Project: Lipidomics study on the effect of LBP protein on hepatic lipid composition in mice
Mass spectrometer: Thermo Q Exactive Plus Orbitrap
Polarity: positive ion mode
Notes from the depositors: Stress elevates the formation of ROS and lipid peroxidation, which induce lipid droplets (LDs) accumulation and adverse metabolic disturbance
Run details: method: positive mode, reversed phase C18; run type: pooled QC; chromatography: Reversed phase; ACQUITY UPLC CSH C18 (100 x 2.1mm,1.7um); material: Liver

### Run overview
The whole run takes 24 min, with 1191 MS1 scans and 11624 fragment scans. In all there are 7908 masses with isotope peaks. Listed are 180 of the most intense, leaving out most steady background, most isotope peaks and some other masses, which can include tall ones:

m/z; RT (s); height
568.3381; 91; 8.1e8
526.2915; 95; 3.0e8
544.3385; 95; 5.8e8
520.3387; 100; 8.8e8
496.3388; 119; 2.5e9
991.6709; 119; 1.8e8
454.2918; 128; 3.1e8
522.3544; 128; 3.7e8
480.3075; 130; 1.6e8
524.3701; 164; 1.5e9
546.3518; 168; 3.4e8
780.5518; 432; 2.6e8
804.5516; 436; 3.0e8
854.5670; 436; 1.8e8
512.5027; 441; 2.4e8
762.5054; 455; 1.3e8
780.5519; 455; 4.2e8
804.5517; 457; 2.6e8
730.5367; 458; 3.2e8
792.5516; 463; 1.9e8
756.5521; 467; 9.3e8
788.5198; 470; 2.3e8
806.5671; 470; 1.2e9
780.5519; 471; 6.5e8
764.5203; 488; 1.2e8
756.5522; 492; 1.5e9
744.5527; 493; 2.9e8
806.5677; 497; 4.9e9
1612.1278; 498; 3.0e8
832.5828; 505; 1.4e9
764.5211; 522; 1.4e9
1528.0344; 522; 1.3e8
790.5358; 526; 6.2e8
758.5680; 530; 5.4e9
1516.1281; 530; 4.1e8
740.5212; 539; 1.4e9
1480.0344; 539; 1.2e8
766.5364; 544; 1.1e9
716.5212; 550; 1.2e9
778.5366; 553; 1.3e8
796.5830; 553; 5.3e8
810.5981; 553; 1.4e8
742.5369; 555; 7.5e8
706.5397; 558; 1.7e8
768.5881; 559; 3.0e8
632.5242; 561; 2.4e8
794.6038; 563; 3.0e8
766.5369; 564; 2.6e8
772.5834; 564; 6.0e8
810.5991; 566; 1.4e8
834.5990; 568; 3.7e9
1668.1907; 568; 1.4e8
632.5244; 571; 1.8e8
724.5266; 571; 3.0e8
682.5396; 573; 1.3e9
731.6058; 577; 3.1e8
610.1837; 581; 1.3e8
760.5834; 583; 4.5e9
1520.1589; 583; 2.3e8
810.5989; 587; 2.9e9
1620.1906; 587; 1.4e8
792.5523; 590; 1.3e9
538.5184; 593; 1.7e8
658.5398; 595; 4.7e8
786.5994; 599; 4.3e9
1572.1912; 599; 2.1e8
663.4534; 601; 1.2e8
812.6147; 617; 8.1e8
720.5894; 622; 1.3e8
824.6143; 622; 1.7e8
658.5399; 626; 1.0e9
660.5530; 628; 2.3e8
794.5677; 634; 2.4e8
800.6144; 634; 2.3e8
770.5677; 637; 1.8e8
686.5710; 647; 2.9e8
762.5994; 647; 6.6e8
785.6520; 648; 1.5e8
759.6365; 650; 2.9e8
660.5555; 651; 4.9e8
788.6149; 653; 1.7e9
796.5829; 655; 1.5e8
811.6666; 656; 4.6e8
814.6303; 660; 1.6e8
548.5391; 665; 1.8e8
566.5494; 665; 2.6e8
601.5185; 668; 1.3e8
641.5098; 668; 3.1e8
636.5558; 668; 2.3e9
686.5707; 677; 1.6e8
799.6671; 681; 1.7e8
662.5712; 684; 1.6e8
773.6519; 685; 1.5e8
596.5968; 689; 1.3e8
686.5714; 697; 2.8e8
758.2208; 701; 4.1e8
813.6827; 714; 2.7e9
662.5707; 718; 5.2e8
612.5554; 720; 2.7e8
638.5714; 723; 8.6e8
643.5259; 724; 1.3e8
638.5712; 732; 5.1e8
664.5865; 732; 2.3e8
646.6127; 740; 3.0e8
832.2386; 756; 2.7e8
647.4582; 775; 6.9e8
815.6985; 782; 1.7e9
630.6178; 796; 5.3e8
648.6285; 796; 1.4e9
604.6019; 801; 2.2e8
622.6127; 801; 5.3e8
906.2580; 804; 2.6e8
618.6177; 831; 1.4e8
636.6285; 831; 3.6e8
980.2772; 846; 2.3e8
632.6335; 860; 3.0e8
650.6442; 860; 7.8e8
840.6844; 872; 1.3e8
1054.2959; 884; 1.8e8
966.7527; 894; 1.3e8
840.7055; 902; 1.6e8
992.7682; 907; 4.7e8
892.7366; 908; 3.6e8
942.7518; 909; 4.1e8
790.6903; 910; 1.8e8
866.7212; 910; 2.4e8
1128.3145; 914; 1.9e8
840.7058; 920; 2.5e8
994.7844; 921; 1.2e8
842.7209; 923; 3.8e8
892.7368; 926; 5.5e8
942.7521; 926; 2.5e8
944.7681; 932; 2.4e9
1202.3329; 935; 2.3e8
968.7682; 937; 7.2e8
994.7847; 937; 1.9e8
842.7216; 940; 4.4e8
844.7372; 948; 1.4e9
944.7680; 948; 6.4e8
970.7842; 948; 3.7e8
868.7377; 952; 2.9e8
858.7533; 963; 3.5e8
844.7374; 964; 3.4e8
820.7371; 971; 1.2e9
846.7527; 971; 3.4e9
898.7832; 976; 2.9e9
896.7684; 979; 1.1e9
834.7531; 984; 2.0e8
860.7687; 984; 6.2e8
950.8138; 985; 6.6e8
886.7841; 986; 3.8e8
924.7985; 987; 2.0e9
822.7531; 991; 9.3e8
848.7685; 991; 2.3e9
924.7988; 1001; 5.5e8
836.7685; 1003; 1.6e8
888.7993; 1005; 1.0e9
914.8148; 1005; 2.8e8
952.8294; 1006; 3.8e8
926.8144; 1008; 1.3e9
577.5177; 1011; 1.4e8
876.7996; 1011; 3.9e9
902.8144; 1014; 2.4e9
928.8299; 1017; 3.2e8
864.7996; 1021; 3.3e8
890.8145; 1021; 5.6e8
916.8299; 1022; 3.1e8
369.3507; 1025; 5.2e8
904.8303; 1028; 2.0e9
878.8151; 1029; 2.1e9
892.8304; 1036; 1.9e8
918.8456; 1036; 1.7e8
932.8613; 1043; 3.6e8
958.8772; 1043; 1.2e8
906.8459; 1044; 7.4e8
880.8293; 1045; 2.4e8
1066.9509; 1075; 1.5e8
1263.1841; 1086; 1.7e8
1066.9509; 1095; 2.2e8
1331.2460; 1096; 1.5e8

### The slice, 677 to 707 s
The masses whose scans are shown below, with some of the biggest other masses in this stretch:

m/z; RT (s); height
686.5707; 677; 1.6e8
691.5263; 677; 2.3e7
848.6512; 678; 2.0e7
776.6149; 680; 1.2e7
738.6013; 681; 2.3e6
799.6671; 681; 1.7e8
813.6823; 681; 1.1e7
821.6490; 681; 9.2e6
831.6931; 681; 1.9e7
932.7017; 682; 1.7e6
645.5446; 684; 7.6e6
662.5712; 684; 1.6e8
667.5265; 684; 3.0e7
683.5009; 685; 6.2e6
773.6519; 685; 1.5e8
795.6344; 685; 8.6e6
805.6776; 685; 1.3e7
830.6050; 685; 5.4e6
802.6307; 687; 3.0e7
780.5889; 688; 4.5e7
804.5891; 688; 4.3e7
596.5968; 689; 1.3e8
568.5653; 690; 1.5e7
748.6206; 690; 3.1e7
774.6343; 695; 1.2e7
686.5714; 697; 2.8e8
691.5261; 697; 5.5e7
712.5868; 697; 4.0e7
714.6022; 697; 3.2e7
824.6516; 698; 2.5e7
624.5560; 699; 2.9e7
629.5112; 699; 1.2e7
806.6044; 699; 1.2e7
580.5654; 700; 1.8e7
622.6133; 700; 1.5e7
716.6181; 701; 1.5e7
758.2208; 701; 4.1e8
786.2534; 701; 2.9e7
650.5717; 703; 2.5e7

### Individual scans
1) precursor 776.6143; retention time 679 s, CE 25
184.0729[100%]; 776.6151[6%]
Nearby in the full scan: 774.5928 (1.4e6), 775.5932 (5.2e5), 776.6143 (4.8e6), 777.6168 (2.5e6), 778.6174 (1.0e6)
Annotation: Lipid PC 35:0 (C43H86NO8P, [M+H]+); chains and positions are not fixed.
Assigned peaks: 776.6151 C43H87NO8P+ (precursor); 184.0729 C5H15NO4P+

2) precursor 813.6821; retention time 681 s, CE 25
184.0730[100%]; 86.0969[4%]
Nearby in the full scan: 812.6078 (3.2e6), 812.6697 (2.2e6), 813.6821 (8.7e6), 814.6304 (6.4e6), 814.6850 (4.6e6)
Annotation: [M+H]+ of SM 42:2;O2, C47H93N2O6P (rule-based lipid annotation).
Assigned peaks: 184.0730 C5H15NO4P+; 86.0969 C5H12N+

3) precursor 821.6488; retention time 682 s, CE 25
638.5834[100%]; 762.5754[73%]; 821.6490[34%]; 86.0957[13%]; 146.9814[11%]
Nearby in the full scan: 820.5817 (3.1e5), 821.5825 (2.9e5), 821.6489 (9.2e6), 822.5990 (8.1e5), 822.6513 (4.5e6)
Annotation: Likely formula C46H91N2O6P ([M+Na]+, ion C46H91N2NaO6P+). Class: Sphingolipids.
Assigned peaks: 821.6490 C46H91N2NaO6P+ (precursor); 762.5754 C43H82NNaO6P+ (C3H9N lost); 638.5834 C41H77NNaO2+; 86.0957 C5H12N+

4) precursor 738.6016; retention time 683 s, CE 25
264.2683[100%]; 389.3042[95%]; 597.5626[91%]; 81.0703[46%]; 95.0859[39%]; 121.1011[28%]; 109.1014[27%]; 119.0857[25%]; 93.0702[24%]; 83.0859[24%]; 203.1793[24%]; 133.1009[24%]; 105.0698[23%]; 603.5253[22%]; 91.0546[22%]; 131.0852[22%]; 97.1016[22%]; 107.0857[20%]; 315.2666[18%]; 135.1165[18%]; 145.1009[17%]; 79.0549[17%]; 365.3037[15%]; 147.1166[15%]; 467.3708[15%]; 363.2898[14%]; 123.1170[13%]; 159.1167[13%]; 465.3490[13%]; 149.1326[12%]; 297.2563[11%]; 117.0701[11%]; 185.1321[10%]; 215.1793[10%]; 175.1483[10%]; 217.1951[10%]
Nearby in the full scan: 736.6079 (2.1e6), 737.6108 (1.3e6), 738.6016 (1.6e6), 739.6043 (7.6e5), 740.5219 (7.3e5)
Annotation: Composition C47H80NO5+; not identified further. Class: Glycerolipids.
Assigned peaks: 603.5253 C38H69NO4+•; 597.5626 C41H73O2+; 389.3042 C25H41O3+; 363.2898 C23H39O3+; 264.2683 C18H34N+; 217.1951 C16H25+; 215.1793 C16H23+; 203.1793 C15H23+; 185.1321 C14H17+; 175.1483 C13H19+; 159.1167 C12H15+; 149.1326 C11H17+; 147.1166 C11H15+; 145.1009 C11H13+; 135.1165 C10H15+; 133.1009 C10H13+; 131.0852 C10H11+; 123.1170 C9H15+; 121.1011 C9H13+; 119.0857 C9H11+; 117.0701 C9H9+; 109.1014 C8H13+; 107.0857 C8H11+; 105.0698 C8H9+; 97.1016 C7H13+; 95.0859 C7H11+; 93.0702 C7H9+; 91.0546 C7H7+; 83.0859 C6H11+; 81.0703 C6H9+; 79.0549 C6H7+

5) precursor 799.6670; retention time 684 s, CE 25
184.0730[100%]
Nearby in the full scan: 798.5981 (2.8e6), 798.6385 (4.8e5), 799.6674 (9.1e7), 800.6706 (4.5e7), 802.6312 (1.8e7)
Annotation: Appears at about the same time as scan 3, and together they fit one molecule, C46H91N2O6P, as [M+Na]+ there and [M+H]+ here. Lipid SM 41:2;O2 (C46H91N2O6P, [M+H]+); chains and positions are not fixed.
Assigned peaks: 184.0730 C5H15NO4P+

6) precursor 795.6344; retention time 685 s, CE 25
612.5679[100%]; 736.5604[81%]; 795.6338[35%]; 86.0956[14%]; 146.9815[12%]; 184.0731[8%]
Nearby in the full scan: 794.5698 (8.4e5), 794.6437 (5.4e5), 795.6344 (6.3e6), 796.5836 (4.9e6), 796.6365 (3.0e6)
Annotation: Likely formula C44H89N2O6P ([M+Na]+, ion C44H89N2NaO6P+).
Assigned peaks: 795.6338 C44H89N2NaO6P+ (precursor); 736.5604 C41H80NNaO6P+ (C3H9N lost); 612.5679 C39H75NNaO2+; 146.9815 C2H5NaO4P+; 86.0956 C5H12N+

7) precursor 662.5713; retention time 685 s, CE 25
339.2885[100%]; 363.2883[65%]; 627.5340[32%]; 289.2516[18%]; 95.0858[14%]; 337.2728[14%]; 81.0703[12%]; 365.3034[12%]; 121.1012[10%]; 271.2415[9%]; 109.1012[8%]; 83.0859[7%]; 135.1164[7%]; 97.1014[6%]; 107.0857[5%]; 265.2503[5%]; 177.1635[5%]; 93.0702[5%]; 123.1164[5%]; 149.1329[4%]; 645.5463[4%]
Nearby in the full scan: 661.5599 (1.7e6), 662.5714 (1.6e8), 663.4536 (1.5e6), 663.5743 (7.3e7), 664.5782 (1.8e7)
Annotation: Lipid: DG 18:1_20:3 (C41H72O5, [M+NH4]+).
Assigned peaks: 645.5463 C41H73O5+ (NH3 lost); 627.5340 C41H71O4+ (H2O + NH3 lost); 271.2415 C20H31+; 177.1635 C13H21+; 149.1329 C11H17+; 135.1164 C10H15+; 123.1164 C9H15+; 121.1012 C9H13+; 109.1012 C8H13+; 107.0857 C8H11+; 97.1014 C7H13+; 95.0858 C7H11+; 93.0702 C7H9+; 83.0859 C6H11+; 81.0703 C6H9+

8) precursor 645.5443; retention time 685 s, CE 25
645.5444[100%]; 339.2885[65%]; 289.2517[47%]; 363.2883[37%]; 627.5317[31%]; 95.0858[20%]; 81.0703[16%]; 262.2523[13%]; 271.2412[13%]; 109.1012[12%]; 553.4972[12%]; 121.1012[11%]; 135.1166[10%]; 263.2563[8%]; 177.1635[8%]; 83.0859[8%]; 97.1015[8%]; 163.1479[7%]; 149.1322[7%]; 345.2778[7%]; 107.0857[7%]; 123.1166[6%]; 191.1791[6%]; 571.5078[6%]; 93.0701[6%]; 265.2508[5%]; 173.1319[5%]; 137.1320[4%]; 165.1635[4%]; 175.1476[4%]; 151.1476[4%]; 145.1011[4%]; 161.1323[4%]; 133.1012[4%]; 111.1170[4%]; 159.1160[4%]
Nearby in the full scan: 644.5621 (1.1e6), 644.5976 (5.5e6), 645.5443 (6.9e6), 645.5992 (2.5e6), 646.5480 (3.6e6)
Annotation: Comes out with scan 7, and the two masses fit one molecule, C41H72O5, as [M+NH4]+ there and [M+H]+ here. So this ion is probably C41H73O5+.

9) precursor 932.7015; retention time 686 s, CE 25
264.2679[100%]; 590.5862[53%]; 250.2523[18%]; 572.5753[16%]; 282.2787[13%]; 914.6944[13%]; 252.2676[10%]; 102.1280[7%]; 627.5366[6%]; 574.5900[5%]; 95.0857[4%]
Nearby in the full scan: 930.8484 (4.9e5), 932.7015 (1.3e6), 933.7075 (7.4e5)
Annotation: Composition C51H98NO13+; not identified further.

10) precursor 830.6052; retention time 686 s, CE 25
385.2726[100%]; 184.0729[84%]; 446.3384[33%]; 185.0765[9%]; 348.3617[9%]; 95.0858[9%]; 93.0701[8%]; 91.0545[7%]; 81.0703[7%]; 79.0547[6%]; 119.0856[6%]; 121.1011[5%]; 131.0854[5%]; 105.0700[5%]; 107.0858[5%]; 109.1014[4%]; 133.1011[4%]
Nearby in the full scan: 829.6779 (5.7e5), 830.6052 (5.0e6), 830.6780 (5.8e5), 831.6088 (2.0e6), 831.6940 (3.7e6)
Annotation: Composition C49H85NO7P+; not identified further. Class: Glycerophospholipids.
Assigned peaks: 446.3384 C24H49NO4P+; 385.2726 C18H42O6P+; 348.3617 C24H46N+; 184.0729 C5H15NO4P+; 133.1011 C10H13+; 131.0854 C10H11+; 121.1011 C9H13+; 119.0856 C9H11+; 109.1014 C8H13+; 107.0858 C8H11+; 105.0700 C8H9+; 95.0858 C7H11+; 93.0701 C7H9+; 91.0545 C7H7+; 81.0703 C6H9+; 79.0547 C6H7+

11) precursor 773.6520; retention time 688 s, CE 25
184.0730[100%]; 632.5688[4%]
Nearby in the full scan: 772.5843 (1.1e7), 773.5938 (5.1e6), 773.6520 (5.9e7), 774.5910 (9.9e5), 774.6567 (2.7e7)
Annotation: Elutes with scan 6, and the two masses fit one molecule, C44H89N2O6P, as [M+Na]+ there and [M+H]+ here. Lipid SM 39:1;O2 (C44H89N2O6P, [M+H]+); chains and positions are not fixed.
Assigned peaks: 184.0730 C5H15NO4P+

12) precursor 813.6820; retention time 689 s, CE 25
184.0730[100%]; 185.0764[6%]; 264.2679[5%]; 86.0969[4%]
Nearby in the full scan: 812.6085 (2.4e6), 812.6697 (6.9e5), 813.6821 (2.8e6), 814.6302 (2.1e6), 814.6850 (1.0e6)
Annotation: SM 42:2;O2, C47H93N2O6P, [M+H]+; sphingomyelin by its class-specific fragments.
Assigned peaks: 184.0730 C5H15NO4P+; 86.0969 C5H12N+

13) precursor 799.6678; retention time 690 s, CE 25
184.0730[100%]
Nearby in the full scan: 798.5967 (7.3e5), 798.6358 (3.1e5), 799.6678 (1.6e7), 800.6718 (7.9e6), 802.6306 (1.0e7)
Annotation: Elutes with scan 3, and together they fit one molecule, C46H91N2O6P, as [M+Na]+ there and [M+H]+ here. Lipid SM 41:2;O2 (C46H91N2O6P, [M+H]+); chains and positions are not fixed.
Assigned peaks: 184.0730 C5H15NO4P+

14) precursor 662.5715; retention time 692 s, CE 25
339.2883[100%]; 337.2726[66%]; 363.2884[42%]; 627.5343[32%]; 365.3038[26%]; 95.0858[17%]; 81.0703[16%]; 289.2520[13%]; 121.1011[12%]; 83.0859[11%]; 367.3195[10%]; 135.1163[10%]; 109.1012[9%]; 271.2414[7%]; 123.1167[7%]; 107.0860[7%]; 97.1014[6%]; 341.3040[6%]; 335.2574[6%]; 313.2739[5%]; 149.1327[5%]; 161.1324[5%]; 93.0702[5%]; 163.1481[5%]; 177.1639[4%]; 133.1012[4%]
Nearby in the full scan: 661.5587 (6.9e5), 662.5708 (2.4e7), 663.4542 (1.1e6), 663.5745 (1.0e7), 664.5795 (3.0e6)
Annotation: DG 38:4, C41H72O5, [M+NH4]+; diacylglycerol by its class-specific fragments.
Assigned peaks: 627.5343 C41H71O4+ (H2O + NH3 lost); 335.2574 C21H35O3+; 313.2739 C19H37O3+; 289.2520 C20H33O+; 177.1639 C13H21+; 163.1481 C12H19+; 161.1324 C12H17+; 149.1327 C11H17+; 135.1163 C10H15+; 133.1012 C10H13+; 123.1167 C9H15+; 121.1011 C9H13+; 109.1012 C8H13+; 107.0860 C8H11+; 97.1014 C7H13+; 95.0858 C7H11+; 93.0702 C7H9+; 83.0859 C6H11+; 81.0703 C6H9+

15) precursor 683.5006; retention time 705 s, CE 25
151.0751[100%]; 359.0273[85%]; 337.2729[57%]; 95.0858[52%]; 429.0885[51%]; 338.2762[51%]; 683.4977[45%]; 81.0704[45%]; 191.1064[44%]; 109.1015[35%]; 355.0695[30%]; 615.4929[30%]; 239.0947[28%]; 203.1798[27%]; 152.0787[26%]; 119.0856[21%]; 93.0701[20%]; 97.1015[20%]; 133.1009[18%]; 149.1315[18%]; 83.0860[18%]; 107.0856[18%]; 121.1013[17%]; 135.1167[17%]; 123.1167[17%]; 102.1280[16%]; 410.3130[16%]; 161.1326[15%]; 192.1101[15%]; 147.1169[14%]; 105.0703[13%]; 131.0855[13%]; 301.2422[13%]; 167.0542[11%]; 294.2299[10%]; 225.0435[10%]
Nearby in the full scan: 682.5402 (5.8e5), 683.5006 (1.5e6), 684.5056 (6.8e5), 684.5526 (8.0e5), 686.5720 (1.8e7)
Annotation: This mass peaks at the same time as that of scan 7, and the two masses fit one molecule, C41H72O5, as [M+NH4]+ there and [M+K]+ here. That would make the ion C41H72KO5+.
Assigned peaks: 683.4977 C41H72KO5+ (precursor); 337.2729 C21H37O3+; 203.1798 C15H23+; 191.1064 C12H15O2+; 161.1326 C12H17+; 151.0751 C9H11O2+; 147.1169 C11H15+; 135.1167 C10H15+; 133.1009 C10H13+; 131.0855 C10H11+; 123.1167 C9H15+; 121.1013 C9H13+; 119.0856 C9H11+; 109.1015 C8H13+; 107.0856 C8H11+; 105.0703 C8H9+; 97.1015 C7H13+; 95.0858 C7H11+; 93.0701 C7H9+; 83.0860 C6H11+; 81.0704 C6H9+

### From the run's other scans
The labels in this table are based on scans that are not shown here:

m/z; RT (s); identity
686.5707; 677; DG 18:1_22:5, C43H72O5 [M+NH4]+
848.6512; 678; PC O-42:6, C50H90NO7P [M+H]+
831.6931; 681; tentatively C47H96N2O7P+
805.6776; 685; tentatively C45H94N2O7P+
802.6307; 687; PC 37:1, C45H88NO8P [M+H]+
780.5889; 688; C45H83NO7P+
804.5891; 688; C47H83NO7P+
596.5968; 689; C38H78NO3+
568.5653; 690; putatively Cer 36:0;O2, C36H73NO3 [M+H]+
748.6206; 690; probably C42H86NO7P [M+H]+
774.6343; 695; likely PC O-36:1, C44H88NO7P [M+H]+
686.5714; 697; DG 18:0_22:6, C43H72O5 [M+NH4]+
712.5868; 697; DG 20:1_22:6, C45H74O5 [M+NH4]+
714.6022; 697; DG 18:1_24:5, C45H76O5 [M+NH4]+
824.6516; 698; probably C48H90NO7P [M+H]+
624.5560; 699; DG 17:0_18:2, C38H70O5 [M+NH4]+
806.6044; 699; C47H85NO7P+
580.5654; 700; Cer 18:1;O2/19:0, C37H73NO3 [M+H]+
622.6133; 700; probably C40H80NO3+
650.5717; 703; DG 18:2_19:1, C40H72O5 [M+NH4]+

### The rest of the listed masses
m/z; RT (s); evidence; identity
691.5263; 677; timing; probably [M+Na]+ of the molecule that gives 686.5707 (DG 18:1_22:5)
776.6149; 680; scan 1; PC 35:0, C43H86NO8P [M+H]+
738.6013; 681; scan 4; C47H80NO5+
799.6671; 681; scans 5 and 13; SM 41:2;O2, C46H91N2O6P [M+H]+
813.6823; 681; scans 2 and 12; SM 42:2;O2, C47H93N2O6P [M+H]+
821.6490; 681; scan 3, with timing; probably [M+Na]+ of the molecule that gives 799.6671 (SM 41:2;O2)
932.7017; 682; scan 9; probably C51H98NO13+
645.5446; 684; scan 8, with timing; probably [M+H]+ of the molecule that gives 662.5712 (DG 18:1_20:3)
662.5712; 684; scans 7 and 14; DG 18:1_20:3, C41H72O5 [M+NH4]+
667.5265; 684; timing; probably [M+Na]+ of the molecule that gives 662.5712 (DG 18:1_20:3)
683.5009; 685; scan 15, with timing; probably [M+K]+ of the molecule that gives 662.5712 (DG 18:1_20:3)
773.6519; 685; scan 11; SM 39:1;O2, C44H89N2O6P [M+H]+
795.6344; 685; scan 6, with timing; probably [M+Na]+ of the molecule that gives 773.6519 (SM 39:1;O2)
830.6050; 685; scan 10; C49H85NO7P+
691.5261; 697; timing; probably [M+Na]+ of the molecule that gives 686.5714 (DG 18:0_22:6)
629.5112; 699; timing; probably [M+Na]+ of the molecule that gives 624.5560 (DG 17:0_18:2)
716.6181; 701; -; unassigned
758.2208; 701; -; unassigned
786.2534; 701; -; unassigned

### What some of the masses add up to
- At 677 s, 2 masses probably come from one molecule, DG 18:1_22:5 (C43H72O5): 686.5707 [M+NH4]+ and 691.5263 [M+Na]+.
- At 681 s, 2 masses probably come from one molecule, SM 41:2;O2 (C46H91N2O6P): 799.6671 [M+H]+ and 821.6490 [M+Na]+.
- At 684 s, 4 masses probably come from one molecule, DG 18:1_20:3 (C41H72O5): 662.5712 [M+NH4]+, 645.5446 [M+H]+, 667.5265 [M+Na]+ and 683.5009 [M+K]+.
- At 685 s, 2 masses probably come from one molecule, SM 39:1;O2 (C44H89N2O6P): 773.6519 [M+H]+ and 795.6344 [M+Na]+.
- At 697 s, 2 masses probably come from one molecule, DG 18:0_22:6 (C43H72O5): 686.5714 [M+NH4]+ and 691.5261 [M+Na]+.
- At 699 s, 2 masses probably come from one molecule, DG 17:0_18:2 (C38H70O5): 624.5560 [M+NH4]+ and 629.5112 [M+Na]+.